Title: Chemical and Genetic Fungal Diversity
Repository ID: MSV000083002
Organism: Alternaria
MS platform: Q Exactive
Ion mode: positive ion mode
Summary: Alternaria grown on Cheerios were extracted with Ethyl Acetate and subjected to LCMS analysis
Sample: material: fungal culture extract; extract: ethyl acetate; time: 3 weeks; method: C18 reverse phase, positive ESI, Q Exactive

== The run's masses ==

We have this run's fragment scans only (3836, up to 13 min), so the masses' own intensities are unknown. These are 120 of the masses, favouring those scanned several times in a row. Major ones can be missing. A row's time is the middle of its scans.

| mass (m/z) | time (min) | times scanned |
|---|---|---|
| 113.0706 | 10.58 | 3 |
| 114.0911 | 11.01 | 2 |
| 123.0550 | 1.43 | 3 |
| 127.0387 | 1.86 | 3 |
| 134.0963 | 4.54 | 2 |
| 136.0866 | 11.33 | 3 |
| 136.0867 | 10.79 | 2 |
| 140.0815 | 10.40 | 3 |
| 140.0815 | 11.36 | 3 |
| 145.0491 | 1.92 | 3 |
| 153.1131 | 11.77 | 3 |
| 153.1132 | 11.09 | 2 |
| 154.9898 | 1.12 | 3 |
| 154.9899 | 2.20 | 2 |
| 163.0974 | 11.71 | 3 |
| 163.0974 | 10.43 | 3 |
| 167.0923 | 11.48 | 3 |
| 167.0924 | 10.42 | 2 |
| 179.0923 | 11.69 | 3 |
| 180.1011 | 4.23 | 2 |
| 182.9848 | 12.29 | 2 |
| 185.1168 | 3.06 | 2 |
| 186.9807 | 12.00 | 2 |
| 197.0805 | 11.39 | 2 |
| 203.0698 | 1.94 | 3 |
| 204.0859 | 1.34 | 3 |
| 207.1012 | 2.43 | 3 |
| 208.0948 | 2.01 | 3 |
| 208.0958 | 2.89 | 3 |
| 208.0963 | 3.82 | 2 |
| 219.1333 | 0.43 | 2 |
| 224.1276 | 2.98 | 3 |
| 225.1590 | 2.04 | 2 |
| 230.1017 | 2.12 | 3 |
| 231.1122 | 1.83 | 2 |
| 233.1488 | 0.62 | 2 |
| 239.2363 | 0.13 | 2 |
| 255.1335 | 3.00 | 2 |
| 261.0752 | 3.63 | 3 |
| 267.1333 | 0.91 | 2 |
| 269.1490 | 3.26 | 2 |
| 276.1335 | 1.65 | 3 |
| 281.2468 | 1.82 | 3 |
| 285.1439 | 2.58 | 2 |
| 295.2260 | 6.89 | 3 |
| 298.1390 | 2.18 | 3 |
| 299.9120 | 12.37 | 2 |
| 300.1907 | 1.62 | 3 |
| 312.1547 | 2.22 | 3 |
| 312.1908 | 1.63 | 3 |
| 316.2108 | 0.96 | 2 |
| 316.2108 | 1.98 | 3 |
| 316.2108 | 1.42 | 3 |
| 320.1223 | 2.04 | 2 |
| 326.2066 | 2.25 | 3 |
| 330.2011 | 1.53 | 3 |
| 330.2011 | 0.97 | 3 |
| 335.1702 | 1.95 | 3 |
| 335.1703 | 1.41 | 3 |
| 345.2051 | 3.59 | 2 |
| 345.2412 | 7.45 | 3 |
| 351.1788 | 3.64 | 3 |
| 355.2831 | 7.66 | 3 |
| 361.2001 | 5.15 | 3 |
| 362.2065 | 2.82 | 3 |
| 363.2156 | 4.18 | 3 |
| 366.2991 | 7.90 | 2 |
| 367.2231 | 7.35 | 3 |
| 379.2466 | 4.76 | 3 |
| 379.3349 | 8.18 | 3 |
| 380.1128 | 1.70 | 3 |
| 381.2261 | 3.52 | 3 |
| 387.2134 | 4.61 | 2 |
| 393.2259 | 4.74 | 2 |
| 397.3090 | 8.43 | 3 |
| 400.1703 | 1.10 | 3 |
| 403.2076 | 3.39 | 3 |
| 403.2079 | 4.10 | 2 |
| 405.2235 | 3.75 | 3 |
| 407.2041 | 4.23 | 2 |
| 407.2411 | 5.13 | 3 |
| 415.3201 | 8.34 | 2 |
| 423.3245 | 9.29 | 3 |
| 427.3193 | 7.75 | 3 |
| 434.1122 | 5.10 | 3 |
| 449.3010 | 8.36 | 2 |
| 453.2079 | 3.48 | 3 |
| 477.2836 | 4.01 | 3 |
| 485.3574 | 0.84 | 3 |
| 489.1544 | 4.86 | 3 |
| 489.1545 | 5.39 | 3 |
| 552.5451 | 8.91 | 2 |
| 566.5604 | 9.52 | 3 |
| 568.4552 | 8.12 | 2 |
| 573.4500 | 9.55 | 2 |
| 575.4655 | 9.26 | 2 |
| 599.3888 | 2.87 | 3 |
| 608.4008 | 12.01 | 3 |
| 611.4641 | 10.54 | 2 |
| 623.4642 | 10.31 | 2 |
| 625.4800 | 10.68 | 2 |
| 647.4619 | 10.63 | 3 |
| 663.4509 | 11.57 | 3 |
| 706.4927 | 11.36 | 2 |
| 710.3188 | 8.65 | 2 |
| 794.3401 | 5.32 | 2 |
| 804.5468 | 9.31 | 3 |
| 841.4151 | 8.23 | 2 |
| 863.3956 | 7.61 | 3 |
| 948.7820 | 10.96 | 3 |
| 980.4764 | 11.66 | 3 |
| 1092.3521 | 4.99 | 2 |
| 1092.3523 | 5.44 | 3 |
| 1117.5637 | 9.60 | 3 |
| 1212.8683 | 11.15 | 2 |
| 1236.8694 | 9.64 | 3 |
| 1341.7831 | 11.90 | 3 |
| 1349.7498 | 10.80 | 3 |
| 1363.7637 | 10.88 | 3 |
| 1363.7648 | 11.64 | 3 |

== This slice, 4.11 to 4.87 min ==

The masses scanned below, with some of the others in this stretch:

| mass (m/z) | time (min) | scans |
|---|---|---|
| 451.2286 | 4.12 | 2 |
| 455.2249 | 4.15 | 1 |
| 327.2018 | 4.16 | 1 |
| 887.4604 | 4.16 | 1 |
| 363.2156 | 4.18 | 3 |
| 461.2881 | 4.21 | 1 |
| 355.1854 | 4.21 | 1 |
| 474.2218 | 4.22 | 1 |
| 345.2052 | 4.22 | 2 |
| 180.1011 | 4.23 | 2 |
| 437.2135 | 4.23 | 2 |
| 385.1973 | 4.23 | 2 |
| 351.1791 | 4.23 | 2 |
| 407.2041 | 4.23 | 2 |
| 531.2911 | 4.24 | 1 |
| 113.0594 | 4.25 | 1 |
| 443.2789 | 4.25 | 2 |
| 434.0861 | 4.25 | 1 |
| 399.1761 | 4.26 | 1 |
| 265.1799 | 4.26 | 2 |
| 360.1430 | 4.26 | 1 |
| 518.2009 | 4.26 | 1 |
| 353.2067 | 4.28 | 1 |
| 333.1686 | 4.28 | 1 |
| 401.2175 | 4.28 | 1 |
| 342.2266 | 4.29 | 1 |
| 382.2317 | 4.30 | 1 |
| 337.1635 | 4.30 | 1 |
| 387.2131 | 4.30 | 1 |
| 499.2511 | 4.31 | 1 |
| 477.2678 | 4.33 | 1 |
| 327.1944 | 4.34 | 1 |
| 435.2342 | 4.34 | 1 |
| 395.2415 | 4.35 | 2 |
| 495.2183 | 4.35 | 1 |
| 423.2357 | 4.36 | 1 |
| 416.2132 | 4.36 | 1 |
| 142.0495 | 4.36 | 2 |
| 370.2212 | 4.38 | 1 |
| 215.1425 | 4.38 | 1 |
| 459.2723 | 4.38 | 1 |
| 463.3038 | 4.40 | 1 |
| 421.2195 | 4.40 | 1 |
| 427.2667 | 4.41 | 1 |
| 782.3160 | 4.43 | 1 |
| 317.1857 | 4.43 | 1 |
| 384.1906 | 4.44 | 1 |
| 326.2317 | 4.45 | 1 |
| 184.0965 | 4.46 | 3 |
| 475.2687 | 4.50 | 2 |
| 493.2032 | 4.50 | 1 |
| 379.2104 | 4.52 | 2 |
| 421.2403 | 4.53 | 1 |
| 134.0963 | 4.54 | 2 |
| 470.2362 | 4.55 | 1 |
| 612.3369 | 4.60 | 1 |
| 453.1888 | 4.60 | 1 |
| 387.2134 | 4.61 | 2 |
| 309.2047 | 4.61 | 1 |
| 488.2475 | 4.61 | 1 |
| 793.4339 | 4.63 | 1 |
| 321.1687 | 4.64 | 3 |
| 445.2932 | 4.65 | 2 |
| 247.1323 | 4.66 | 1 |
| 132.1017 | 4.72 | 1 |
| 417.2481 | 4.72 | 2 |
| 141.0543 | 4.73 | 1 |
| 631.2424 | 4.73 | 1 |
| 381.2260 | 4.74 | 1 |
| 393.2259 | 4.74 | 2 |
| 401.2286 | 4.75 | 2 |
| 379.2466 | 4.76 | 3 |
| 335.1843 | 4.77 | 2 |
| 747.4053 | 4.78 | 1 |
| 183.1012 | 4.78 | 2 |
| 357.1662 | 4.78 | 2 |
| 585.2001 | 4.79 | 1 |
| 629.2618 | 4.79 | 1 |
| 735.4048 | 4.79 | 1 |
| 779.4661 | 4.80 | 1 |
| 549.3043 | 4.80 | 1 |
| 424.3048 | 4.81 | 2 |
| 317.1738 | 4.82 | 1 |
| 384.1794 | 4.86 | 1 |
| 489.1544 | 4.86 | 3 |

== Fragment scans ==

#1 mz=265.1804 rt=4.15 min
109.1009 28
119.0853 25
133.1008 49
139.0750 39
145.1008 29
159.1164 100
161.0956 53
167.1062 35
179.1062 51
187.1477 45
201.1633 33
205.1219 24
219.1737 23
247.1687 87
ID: Ion formula C16H25O3+; adduct and structure open. Estimated probability 1.00.
Peak formulas, by exact mass: 247.1687: C16H23O2+ (H2O lost) | 219.1737: C15H23O+ (CH2O2 lost) | 205.1219: C13H17O2+ (C3H8O lost) | 201.1633: C15H21+ (CH2O2 + H2O lost) | 187.1477: C14H19+ (C2H6O3 lost) | 179.1062: C11H15O2+ (C5H10O lost) | 167.1062: C10H15O2+ (C6H10O lost) | 161.0956: C11H13O+ | 159.1164: C12H15+ | 145.1008: C11H13+ | 139.0750: C8H11O2+ | 133.1008: C10H13+ | 119.0853: C9H11+ | 109.1009: C8H13+

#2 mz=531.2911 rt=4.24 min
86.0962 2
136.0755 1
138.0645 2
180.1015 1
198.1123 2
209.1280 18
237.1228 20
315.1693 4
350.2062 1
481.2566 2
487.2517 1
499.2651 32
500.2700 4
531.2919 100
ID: Ion formula C28H44NaO8+; adduct and structure open. This scan alone may not settle the call.

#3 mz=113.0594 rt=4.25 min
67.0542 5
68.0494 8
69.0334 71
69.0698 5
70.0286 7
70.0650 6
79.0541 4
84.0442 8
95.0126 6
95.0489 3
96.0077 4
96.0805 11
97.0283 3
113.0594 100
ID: Ion formula C6H9O2+; adduct and structure open. Estimated probability 1.00.
Ranked candidates for C6H10O3 [M+H-H2O]+: 38% (Hydroxyethyl)methacrylate, C=C(C)C(=O)OCCO | 62% none of these
Peak formulas, by exact mass: 113.0594: C6H9O2+ precursor | 97.0283: C5H5O2+ (CH4 lost) | 95.0489: C6H7O+ (H2O lost) | 69.0698: C5H9+ (CO2 lost) | 69.0334: C4H5O+ (C2H4O lost) | 67.0542: C5H7+ (CH2O2 lost)

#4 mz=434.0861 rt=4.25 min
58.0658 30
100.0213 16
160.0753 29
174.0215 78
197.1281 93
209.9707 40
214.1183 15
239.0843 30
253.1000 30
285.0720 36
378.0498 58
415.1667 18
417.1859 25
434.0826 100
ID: No confident formula. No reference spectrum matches.

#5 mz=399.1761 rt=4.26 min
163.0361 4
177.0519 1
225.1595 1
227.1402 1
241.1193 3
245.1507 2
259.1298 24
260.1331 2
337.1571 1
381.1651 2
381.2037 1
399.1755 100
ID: Likely formula C21H28O6 ([M+Na]+, ion C21H28NaO6+). Estimated probability 0.88.
Ranked candidates for C21H28O6 [M+Na]+: 13% Talarolutin C, CC1CC(=O)C2=C(O1)OC1(C)CCC3(O)C(C)(C)C4OC4C(=O)C3(C)C1C2 | 5% CC1CC2=C(CC3C(C)(CCC4(O)C(C)(C)C5OC5C(=O)C34C)O2)C(=O)O1 | 82% none of these
Peak formulas, by exact mass: 399.1755: C21H28NaO6+ precursor | 381.1651: C21H26NaO5+ (H2O lost) | 259.1298: C14H20NaO3+ | 245.1507: C14H22NaO2+ | 241.1193: C14H18NaO2+ | 177.0519: C8H10NaO3+ | 163.0361: C7H8NaO3+

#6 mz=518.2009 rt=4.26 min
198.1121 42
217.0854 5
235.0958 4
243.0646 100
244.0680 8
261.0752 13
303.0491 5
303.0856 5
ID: Tentative formulas, best first: C26H32NO10+ 0.80. Under C26H32NO10+: assigned ions: 303.0856 C16H15O6+, 303.0491 C15H11O7+, 261.0752 C14H13O5+, 243.0646 C14H11O4+, 217.0854 C13H13O3+, 198.1121 C10H16NO3+. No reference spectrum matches.

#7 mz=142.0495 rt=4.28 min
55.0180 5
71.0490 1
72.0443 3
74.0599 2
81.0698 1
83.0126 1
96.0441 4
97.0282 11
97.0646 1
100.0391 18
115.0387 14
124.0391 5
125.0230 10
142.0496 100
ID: Likely formula C6H7NO3 ([M+H]+, ion C6H8NO3+). Estimated probability 0.85.
Ranked candidates for C6H7NO3 [M+H]+: 6% azepane-2,4,5-trione, O=C1CC(=O)C(=O)CCN1 | 4% 4-acetyl-3-hydroxy-1,2-dihydropyrrol-5-one, CC(=O)C1=C(O)CNC1=O | 3% 4-hydroxy-6-oxo-2,3-dihydro-1H-pyridine-5-carbaldehyde, O=CC1=C(O)CCNC1=O | 3% 3-acetyl-4-hydroxy-1,2-dihydropyrrol-5-one, CC(=O)C1=C(O)C(=O)NC1 | 84% none of these
Peak formulas, by exact mass: 142.0496: C6H8NO3+ precursor | 125.0230: C6H5O3+ (NH3 lost) | 124.0391: C6H6NO2+ (H2O lost) | 115.0387: C5H7O3+ (HCN lost) | 100.0391: C4H6NO2+ (C2H2O lost) | 97.0282: C5H5O2+ (CH3NO lost) | 96.0441: C5H6NO+ (CH2O2 lost) | 83.0126: C4H3O2+ (C2H5NO lost) | 72.0443: C3H6NO+ (C3H2O2 lost) | 71.0490: C4H7O+ (C2HNO2 lost) | 55.0180: C3H3O+ (C3H5NO2 lost)

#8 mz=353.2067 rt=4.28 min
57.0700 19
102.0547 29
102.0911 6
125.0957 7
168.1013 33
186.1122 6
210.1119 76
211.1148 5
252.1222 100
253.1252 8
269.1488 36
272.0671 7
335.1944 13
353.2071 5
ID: Ion formula probably C18H29N2O5+. This scan alone may not settle the call. Estimated probability 0.86.
Peak formulas, by exact mass: 353.2071: C18H29N2O5+ precursor | 269.1488: C13H21N2O4+ (C5H8O lost) | 252.1222: C13H18NO4+ | 210.1119: C11H16NO3+ | 186.1122: C9H16NO3+ | 168.1013: C9H14NO2+ | 125.0957: C8H13O+ | 102.0911: C5H12NO+ | 102.0547: C4H8NO2+ | 57.0700: C4H9+

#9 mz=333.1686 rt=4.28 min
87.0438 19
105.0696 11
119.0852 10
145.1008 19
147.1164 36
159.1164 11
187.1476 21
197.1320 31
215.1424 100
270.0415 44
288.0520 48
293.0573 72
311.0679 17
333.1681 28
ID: Ion formula probably C19H25O5+. Estimated probability 0.85.
Peak formulas, by exact mass: 333.1681: C19H25O5+ precursor | 215.1424: C15H19O+ | 197.1320: C15H17+ | 187.1476: C14H19+ | 159.1164: C12H15+ | 147.1164: C11H15+ | 145.1008: C11H13+ | 119.0852: C9H11+ | 105.0696: C8H9+ | 87.0438: C4H7O2+

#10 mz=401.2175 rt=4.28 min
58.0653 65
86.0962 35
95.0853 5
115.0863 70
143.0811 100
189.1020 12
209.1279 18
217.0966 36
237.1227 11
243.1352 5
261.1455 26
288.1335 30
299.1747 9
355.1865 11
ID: Tentatively CC(C)CC1NC(=O)C(C)N(C)C(=O)CNC(=O)C(=Cc2ccccc2)NC1=O or a related isomer (C21H28N4O4, [M+H]+). Estimated probability 0.50.
Ranked candidates for C21H28N4O4 [M+H]+: 28% CC(C)CC1NC(=O)C(C)N(C)C(=O)CNC(=O)C(=Cc2ccccc2)NC1=O | 72% none of these
Peak formulas, by exact mass: 299.1747: C18H23N2O2+ | 288.1335: C15H18N3O3+ | 237.1227: C12H17N2O3+ | 217.0966: C12H13N2O2+ | 209.1279: C11H17N2O2+ | 189.1020: C11H13N2O+ | 143.0811: C6H11N2O2+ | 115.0863: C5H11N2O+ | 95.0853: C7H11+ | 86.0962: C5H12N+ | 58.0653: C3H8N+

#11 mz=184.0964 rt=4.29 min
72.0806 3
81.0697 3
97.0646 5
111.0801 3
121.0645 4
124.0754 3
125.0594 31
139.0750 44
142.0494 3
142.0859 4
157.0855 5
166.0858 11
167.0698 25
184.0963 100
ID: Likely formula C9H13NO3 ([M+H]+, ion C9H14NO3+). Estimated probability 0.93.
Ranked candidates for C9H13NO3 [M+H]+: 15% 3-Aipta, CC(=O)C1=C(O)C(C(C)C)NC1=O | 85% none of these
Peak formulas, by exact mass: 184.0963: C9H14NO3+ precursor | 167.0698: C9H11O3+ (NH3 lost) | 166.0858: C9H12NO2+ (H2O lost) | 157.0855: C8H13O3+ (HCN lost) | 142.0859: C7H12NO2+ (C2H2O lost) | 142.0494: C6H8NO3+ (C3H6 lost) | 139.0750: C8H11O2+ (CH3NO lost) | 125.0594: C7H9O2+ (C2H5NO lost) | 124.0754: C7H10NO+ (C2H4O2 lost) | 121.0645: C8H9O+ (CH5NO2 lost) | 111.0801: C7H11O+ (C2H3NO2 lost) | 97.0646: C6H9O+ (C3H5NO2 lost) | 81.0697: C6H9+ | 72.0806: C4H10N+

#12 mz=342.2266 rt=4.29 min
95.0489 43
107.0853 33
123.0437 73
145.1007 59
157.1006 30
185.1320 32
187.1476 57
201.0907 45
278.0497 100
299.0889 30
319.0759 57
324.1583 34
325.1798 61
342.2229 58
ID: Low-mass fragments fit 123.0437 C7H7O2+, 107.0853 C8H11+, 95.0489 C6H7O+. No confident formula. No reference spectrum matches.

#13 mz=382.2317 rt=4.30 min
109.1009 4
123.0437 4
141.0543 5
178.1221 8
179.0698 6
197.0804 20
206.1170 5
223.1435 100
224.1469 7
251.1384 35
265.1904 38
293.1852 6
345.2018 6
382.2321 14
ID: Low-mass fragments fit 141.0543 C7H9O3+. Tentative formulas, best first: C19H32N3O5+ 0.48. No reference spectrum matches.

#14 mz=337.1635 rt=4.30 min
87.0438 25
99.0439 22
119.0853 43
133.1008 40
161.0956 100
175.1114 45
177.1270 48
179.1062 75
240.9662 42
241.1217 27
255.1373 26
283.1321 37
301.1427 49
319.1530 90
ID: Likely formula C18H24O6 ([M+H]+, ion C18H25O6+). Estimated probability 0.74.
Ranked candidates for C18H24O6 [M+H]+: 5% Dihydrotetrodecamycin, CC1OC(=O)C2=C1OC1C(O)C3(O)CCCCC3C(C)(C2=O)C1C | 3% CC(CCC(=O)O)C1=CCC2(C)OC3=C(CC12)C(=O)C(O)CC3O (in silico) | 92% none of these
Peak formulas, by exact mass: 319.1530: C18H23O5+ (H2O lost) | 301.1427: C18H21O4+ (2 H2O lost) | 283.1321: C18H19O3+ (3 H2O lost) | 255.1373: C17H19O2+ | 241.1217: C16H17O2+ | 179.1062: C11H15O2+ | 177.1270: C12H17O+ | 175.1114: C12H15O+ | 161.0956: C11H13O+ | 133.1008: C10H13+ | 119.0853: C9H11+ | 99.0439: C5H7O2+ | 87.0438: C4H7O2+

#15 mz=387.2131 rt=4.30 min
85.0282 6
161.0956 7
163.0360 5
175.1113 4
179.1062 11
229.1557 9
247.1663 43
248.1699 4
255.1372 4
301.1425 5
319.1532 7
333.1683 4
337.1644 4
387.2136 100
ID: Likely formula C21H32O5 ([M+Na]+, ion C21H32NaO5+). Estimated probability 0.90.
Peak formulas, by exact mass: 387.2136: C21H32NaO5+ precursor | 247.1663: C14H24NaO2+ | 229.1557: C14H22NaO+ | 179.1062: C11H15O2+ | 175.1113: C12H15O+ | 163.0360: C7H8NaO3+ | 161.0956: C11H13O+ | 85.0282: C4H5O2+

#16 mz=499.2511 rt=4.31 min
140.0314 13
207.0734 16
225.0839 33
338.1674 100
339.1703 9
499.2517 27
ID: Ion formula probably C24H36N4NaO6+. Estimated probability 0.54.
Peak formulas, by exact mass: 499.2517: C24H36N4NaO6+ precursor | 338.1674: C14H25N3NaO5+ | 225.0839: C8H14N2NaO4+ | 207.0734: C8H12N2NaO3+ | 140.0314: C4H7NNaO3+

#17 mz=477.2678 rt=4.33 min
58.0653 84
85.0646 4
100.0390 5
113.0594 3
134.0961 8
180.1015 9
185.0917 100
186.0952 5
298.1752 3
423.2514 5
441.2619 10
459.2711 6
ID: Low-mass fragments fit 134.0961 C9H12N+, 58.0653 C3H8N+. No confident formula. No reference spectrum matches.

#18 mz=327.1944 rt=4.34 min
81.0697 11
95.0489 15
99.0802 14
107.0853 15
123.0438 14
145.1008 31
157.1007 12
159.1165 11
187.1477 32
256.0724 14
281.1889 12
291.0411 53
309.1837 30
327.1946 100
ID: Ion formula C21H27O3+; adduct and structure open. Estimated probability 1.00.
Peak formulas, by exact mass: 327.1946: C21H27O3+ precursor | 309.1837: C21H25O2+ (H2O lost) | 281.1889: C20H25O+ (CH2O2 lost) | 187.1477: C14H19+ | 159.1165: C12H15+ | 157.1007: C12H13+ | 145.1008: C11H13+ | 123.0438: C7H7O2+ | 107.0853: C8H11+ | 99.0802: C6H11O+ | 95.0489: C6H7O+ | 81.0697: C6H9+

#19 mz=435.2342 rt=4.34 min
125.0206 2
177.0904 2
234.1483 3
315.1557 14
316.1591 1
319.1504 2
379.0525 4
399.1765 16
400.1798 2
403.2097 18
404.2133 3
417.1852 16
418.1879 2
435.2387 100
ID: No confident formula. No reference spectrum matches.

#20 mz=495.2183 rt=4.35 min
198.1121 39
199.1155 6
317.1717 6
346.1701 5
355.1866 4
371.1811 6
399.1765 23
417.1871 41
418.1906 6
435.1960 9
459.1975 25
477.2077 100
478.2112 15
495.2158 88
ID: Precursor loses H2O to 477.2077, 2 H2O to 459.1975. No confident formula. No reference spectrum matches.

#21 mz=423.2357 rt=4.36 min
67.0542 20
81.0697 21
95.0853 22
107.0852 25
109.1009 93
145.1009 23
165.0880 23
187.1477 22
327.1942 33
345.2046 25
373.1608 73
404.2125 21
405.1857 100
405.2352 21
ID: Ion formula probably C23H35O7+. This ion alone may not settle the call. Estimated probability 0.59.
Peak formulas, by exact mass: 345.2046: C21H29O4+ (C2H6O3 lost) | 327.1942: C21H27O3+ | 187.1477: C14H19+ | 145.1009: C11H13+ | 109.1009: C8H13+ | 107.0852: C8H11+ | 95.0853: C7H11+ | 81.0697: C6H9+ | 67.0542: C5H7+

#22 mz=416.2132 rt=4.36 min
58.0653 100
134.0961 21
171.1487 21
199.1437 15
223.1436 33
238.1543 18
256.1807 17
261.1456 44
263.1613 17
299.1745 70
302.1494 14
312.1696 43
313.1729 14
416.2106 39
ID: Low-mass fragments fit 171.1487 C9H19N2O+, 134.0961 C9H12N+, 58.0653 C3H8N+. No confident formula. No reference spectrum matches.

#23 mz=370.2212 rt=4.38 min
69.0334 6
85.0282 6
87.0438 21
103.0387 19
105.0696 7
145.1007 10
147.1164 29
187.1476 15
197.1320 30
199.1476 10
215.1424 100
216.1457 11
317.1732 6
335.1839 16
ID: Ion formula probably C19H32NO6+. Estimated probability 0.56.
Peak formulas, by exact mass: 335.1839: C19H27O5+ (H2O + NH3 lost) | 317.1732: C19H25O4+ (2 H2O + NH3 lost) | 199.1476: C15H19+ | 197.1320: C15H17+ | 187.1476: C14H19+ | 147.1164: C11H15+ | 145.1007: C11H13+ | 105.0696: C8H9+ | 103.0387: C4H7O3+ | 87.0438: C4H7O2+ | 85.0282: C4H5O2+ | 69.0334: C4H5O+

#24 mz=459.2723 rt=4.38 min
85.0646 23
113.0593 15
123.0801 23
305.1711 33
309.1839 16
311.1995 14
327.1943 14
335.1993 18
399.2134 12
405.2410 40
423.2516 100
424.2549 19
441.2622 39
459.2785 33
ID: Likely formula C27H38O6 ([M+H]+, ion C27H39O6+). Estimated probability 0.70. Likely class: Steroids and steroid derivatives.
Peak formulas, by exact mass: 441.2622: C27H37O5+ (H2O lost) | 423.2516: C27H35O4+ (2 H2O lost) | 405.2410: C27H33O3+ (3 H2O lost) | 327.1943: C21H27O3+ | 311.1995: C21H27O2+ | 309.1839: C21H25O2+ | 123.0801: C8H11O+ | 113.0593: C6H9O2+ | 85.0646: C5H9O+

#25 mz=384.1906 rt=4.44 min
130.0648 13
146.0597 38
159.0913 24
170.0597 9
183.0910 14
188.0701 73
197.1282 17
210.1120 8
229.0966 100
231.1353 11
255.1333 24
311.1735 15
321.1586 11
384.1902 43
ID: Likely formula C21H25N3O4 ([M+H]+, ion C21H26N3O4+). Estimated probability 0.92.
Peak formulas, by exact mass: 384.1902: C21H26N3O4+ precursor | 321.1586: C20H21N2O2+ (CH5NO2 lost) | 311.1735: C19H23N2O2+ (C2H3NO2 lost) | 255.1333: C12H19N2O4+ | 231.1353: C13H17N3O+• | 229.0966: C13H13N2O2+ | 210.1120: C11H16NO3+ | 197.1282: C10H17N2O2+ | 188.0701: C11H10NO2+ | 183.0910: C12H11N2+ | 170.0597: C11H8NO+ | 159.0913: C10H11N2+ | 146.0597: C9H8NO+ | 130.0648: C9H8N+

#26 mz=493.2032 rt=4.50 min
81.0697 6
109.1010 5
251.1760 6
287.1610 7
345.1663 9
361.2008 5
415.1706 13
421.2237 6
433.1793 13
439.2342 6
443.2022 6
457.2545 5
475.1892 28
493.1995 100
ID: Low-mass fragments fit 109.1010 C8H13+, 81.0697 C6H9+. No confident formula. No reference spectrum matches.

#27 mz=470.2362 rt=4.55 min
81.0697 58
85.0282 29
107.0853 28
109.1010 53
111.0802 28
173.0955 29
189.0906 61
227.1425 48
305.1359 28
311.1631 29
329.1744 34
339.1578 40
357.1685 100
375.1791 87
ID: Low-mass fragments fit 111.0802 C7H11O+, 109.1010 C8H13+, 107.0853 C8H11+, 85.0282 C4H5O2+, 81.0697 C6H9+. Tentative formulas, best first: C23H36NO9+ 0.45. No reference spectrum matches.

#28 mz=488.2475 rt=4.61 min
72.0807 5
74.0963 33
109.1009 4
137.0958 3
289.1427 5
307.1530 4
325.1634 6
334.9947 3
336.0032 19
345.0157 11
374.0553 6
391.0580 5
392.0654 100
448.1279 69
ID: Low-mass fragments fit 74.0963 C4H12N+, 72.0807 C4H10N+. No confident formula. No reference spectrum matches.

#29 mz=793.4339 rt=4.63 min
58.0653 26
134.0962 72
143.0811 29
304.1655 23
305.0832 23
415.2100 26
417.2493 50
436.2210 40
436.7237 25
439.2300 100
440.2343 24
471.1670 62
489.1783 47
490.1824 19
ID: Ion formula probably C42H65O14+. This ion alone may not settle the call.

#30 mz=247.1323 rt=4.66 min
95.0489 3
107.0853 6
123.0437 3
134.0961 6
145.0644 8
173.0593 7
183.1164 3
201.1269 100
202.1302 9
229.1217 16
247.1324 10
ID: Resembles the [M+H]+ spectrum of 8,9-epoxy-14-oxo-germacra-1,10E,4,5Z,7,11-trienolide (C=C1C(=O)OC2C=C(C)CCC=C(C=O)C3OC3C12, m/z 261.1121); the precursor differs by +H2 -O. So [M+H]+ of C15H18O3. The scaffold is a hypothesis.
Peak formulas, by exact mass: 247.1324: C15H19O3+ precursor | 229.1217: C15H17O2+ (H2O lost) | 201.1269: C14H17O+ (CH2O2 lost) | 183.1164: C14H15+ (CH2O2 + H2O lost) | 173.0593: C11H9O2+ (C4H10O lost) | 145.0644: C10H9O+ | 107.0853: C8H11+

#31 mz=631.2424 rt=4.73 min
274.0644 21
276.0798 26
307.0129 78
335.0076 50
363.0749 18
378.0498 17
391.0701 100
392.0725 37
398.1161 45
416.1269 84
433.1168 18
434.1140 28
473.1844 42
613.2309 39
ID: Precursor loses H2O to 613.2309. Tentative formulas, best first: C30H39N4O9S+ 0.09. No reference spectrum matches.

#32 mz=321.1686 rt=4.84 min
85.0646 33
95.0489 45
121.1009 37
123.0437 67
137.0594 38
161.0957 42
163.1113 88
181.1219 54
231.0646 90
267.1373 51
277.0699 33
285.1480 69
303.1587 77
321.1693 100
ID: Likely formula C18H24O5 ([M+H]+, ion C18H25O5+). Estimated probability 0.92.
Ranked candidates for C18H24O5 [M+H]+: 4% CC12CCC3C(CCC4(O)C(O)C(=O)C=CC34O)C1CCC2=O | 3% Tricycloalternarene L, CC(CCC(=O)O)C1=CCC2(C)OC3=C(CC12)C(=O)CCC3O | 3% Tricycloalternarene a, CC(CCC(=O)O)C1=CCC2(C)OC3=C(CC12)C(=O)C(O)CC3 | 90% none of these
Peak formulas, by exact mass: 321.1693: C18H25O5+ precursor | 303.1587: C18H23O4+ (H2O lost) | 285.1480: C18H21O3+ (2 H2O lost) | 267.1373: C18H19O2+ (3 H2O lost) | 181.1219: C11H17O2+ | 163.1113: C11H15O+ | 161.0957: C11H13O+ | 137.0594: C8H9O2+ | 123.0437: C7H7O2+ | 121.1009: C9H13+ | 95.0489: C6H7O+ | 85.0646: C5H9O+

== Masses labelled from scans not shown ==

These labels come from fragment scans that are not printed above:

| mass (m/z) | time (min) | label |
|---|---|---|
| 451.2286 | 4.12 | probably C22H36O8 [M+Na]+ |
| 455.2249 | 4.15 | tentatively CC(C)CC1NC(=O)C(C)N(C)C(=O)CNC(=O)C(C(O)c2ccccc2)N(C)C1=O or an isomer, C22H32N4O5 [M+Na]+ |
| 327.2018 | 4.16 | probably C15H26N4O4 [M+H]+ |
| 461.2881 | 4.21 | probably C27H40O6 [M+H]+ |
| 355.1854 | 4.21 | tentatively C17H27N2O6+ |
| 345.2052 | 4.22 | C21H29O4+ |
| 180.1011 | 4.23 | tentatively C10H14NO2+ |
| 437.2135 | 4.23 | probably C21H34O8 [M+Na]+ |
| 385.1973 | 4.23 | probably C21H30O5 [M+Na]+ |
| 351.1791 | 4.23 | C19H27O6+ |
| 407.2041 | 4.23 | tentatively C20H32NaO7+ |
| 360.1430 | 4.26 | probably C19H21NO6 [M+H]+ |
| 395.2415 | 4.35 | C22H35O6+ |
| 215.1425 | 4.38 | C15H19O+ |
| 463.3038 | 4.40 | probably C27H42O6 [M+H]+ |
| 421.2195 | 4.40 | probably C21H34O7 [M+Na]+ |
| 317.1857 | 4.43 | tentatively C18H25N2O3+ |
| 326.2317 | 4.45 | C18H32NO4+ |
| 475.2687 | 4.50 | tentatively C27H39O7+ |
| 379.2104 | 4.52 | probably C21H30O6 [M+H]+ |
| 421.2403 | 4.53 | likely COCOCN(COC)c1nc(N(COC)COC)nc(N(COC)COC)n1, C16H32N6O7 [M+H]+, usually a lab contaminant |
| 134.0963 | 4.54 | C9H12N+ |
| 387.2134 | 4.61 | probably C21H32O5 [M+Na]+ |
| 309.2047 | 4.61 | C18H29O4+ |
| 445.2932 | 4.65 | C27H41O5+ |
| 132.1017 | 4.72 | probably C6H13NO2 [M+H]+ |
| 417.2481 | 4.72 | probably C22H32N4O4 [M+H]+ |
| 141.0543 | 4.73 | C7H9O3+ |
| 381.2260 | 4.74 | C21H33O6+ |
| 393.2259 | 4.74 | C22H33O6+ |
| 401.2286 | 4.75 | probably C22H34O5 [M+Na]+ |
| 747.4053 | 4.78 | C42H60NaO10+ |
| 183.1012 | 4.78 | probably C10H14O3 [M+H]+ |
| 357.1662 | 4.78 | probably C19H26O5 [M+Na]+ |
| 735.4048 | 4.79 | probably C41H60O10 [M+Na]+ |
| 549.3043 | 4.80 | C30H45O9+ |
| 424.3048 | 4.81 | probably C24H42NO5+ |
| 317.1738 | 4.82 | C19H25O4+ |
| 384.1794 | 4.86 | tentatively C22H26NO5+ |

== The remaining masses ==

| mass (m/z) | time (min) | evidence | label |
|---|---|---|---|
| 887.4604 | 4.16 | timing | probably [2M+Na]+ of the molecule that gives 455.2249 (C22H32N4O5) |
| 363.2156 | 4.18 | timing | probably [M+H]+ of the molecule that gives 385.1973 (C21H30O5) |
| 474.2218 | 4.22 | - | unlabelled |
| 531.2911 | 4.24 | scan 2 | probably C28H44NaO8+ |
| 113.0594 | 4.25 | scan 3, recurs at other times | C6H9O2+ (perhaps background, or a peak's tail) |
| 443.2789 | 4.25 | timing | probably [M+H-H2O]+ of the molecule that gives 461.2881 (C27H40O6) |
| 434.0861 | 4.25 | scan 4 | unlabelled |
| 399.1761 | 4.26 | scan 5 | probably C21H28O6 [M+Na]+ |
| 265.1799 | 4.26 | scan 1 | C16H25O3+ |
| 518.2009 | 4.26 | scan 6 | unlabelled |
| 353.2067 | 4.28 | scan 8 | tentatively C18H29N2O5+ |
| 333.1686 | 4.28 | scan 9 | tentatively C19H25O5+ |
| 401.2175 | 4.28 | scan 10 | tentatively CC(C)CC1NC(=O)C(C)N(C)C(=O)CNC(=O)C(=Cc2ccccc2)NC1=O or an isomer, C21H28N4O4 [M+H]+ |
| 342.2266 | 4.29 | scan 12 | unlabelled |
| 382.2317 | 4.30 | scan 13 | unlabelled |
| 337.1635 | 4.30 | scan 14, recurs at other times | probably C18H24O6 [M+H]+ (perhaps background, or a peak's tail) |
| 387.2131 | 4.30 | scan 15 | probably C21H32O5 [M+Na]+ |
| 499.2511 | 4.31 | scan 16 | tentatively C24H36N4NaO6+ |
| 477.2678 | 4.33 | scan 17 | unlabelled |
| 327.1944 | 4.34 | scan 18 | C21H27O3+ |
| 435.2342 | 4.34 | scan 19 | unlabelled |
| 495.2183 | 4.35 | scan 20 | unlabelled |
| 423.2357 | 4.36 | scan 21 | tentatively C23H35O7+ |
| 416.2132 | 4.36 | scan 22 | unlabelled |
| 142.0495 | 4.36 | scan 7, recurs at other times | probably C6H7NO3 [M+H]+ (perhaps background, or a peak's tail) |
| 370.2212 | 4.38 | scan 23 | tentatively C19H32NO6+ |
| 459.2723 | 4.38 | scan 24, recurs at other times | probably C27H38O6 [M+H]+ (perhaps background, or a peak's tail) |
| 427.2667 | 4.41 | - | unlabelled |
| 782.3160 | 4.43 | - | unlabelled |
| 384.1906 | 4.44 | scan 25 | probably C21H25N3O4 [M+H]+ |
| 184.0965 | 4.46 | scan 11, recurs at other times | probably C9H13NO3 [M+H]+ (perhaps background, or a peak's tail) |
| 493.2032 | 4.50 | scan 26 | unlabelled |
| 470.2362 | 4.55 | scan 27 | unlabelled |
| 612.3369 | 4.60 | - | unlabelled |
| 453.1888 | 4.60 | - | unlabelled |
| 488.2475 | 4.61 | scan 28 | unlabelled |
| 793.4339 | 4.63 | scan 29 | tentatively C42H65O14+ |
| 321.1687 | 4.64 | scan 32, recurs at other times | probably C18H24O5 [M+H]+ (perhaps background, or a peak's tail) |
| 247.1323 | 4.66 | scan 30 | probably C15H18O3 [M+H]+ |
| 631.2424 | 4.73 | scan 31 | unlabelled |
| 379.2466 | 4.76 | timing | probably [M+H]+ of the molecule that gives 401.2286 (C22H34O5) |
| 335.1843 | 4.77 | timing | probably [M+H]+ of the molecule that gives 357.1662 (C19H26O5) |
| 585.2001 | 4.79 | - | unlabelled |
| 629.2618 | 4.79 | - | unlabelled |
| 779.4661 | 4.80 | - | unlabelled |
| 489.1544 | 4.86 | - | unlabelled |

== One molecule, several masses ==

- At 4.15 min, 2 masses probably come from one molecule, tentatively CC(C)CC1NC(=O)C(C)N(C)C(=O)CNC(=O)C(C(O)c2ccccc2)N(C)C1=O or an isomer (C22H32N4O5): 455.2249 [M+Na]+ and 887.4604 [2M+Na]+.
- At 4.21 min, 2 masses probably come from one molecule, C27H40O6: 461.2881 [M+H]+ and 443.2789 [M+H-H2O]+.
- At 4.23 min, 2 masses probably come from one molecule, C21H30O5: 385.1973 [M+Na]+ and 363.2156 [M+H]+.
- At 4.75 min, 2 masses probably come from one molecule, C22H34O5: 401.2286 [M+Na]+ and 379.2466 [M+H]+.
- At 4.78 min, 2 masses probably come from one molecule, C19H26O5: 357.1662 [M+Na]+ and 335.1843 [M+H]+.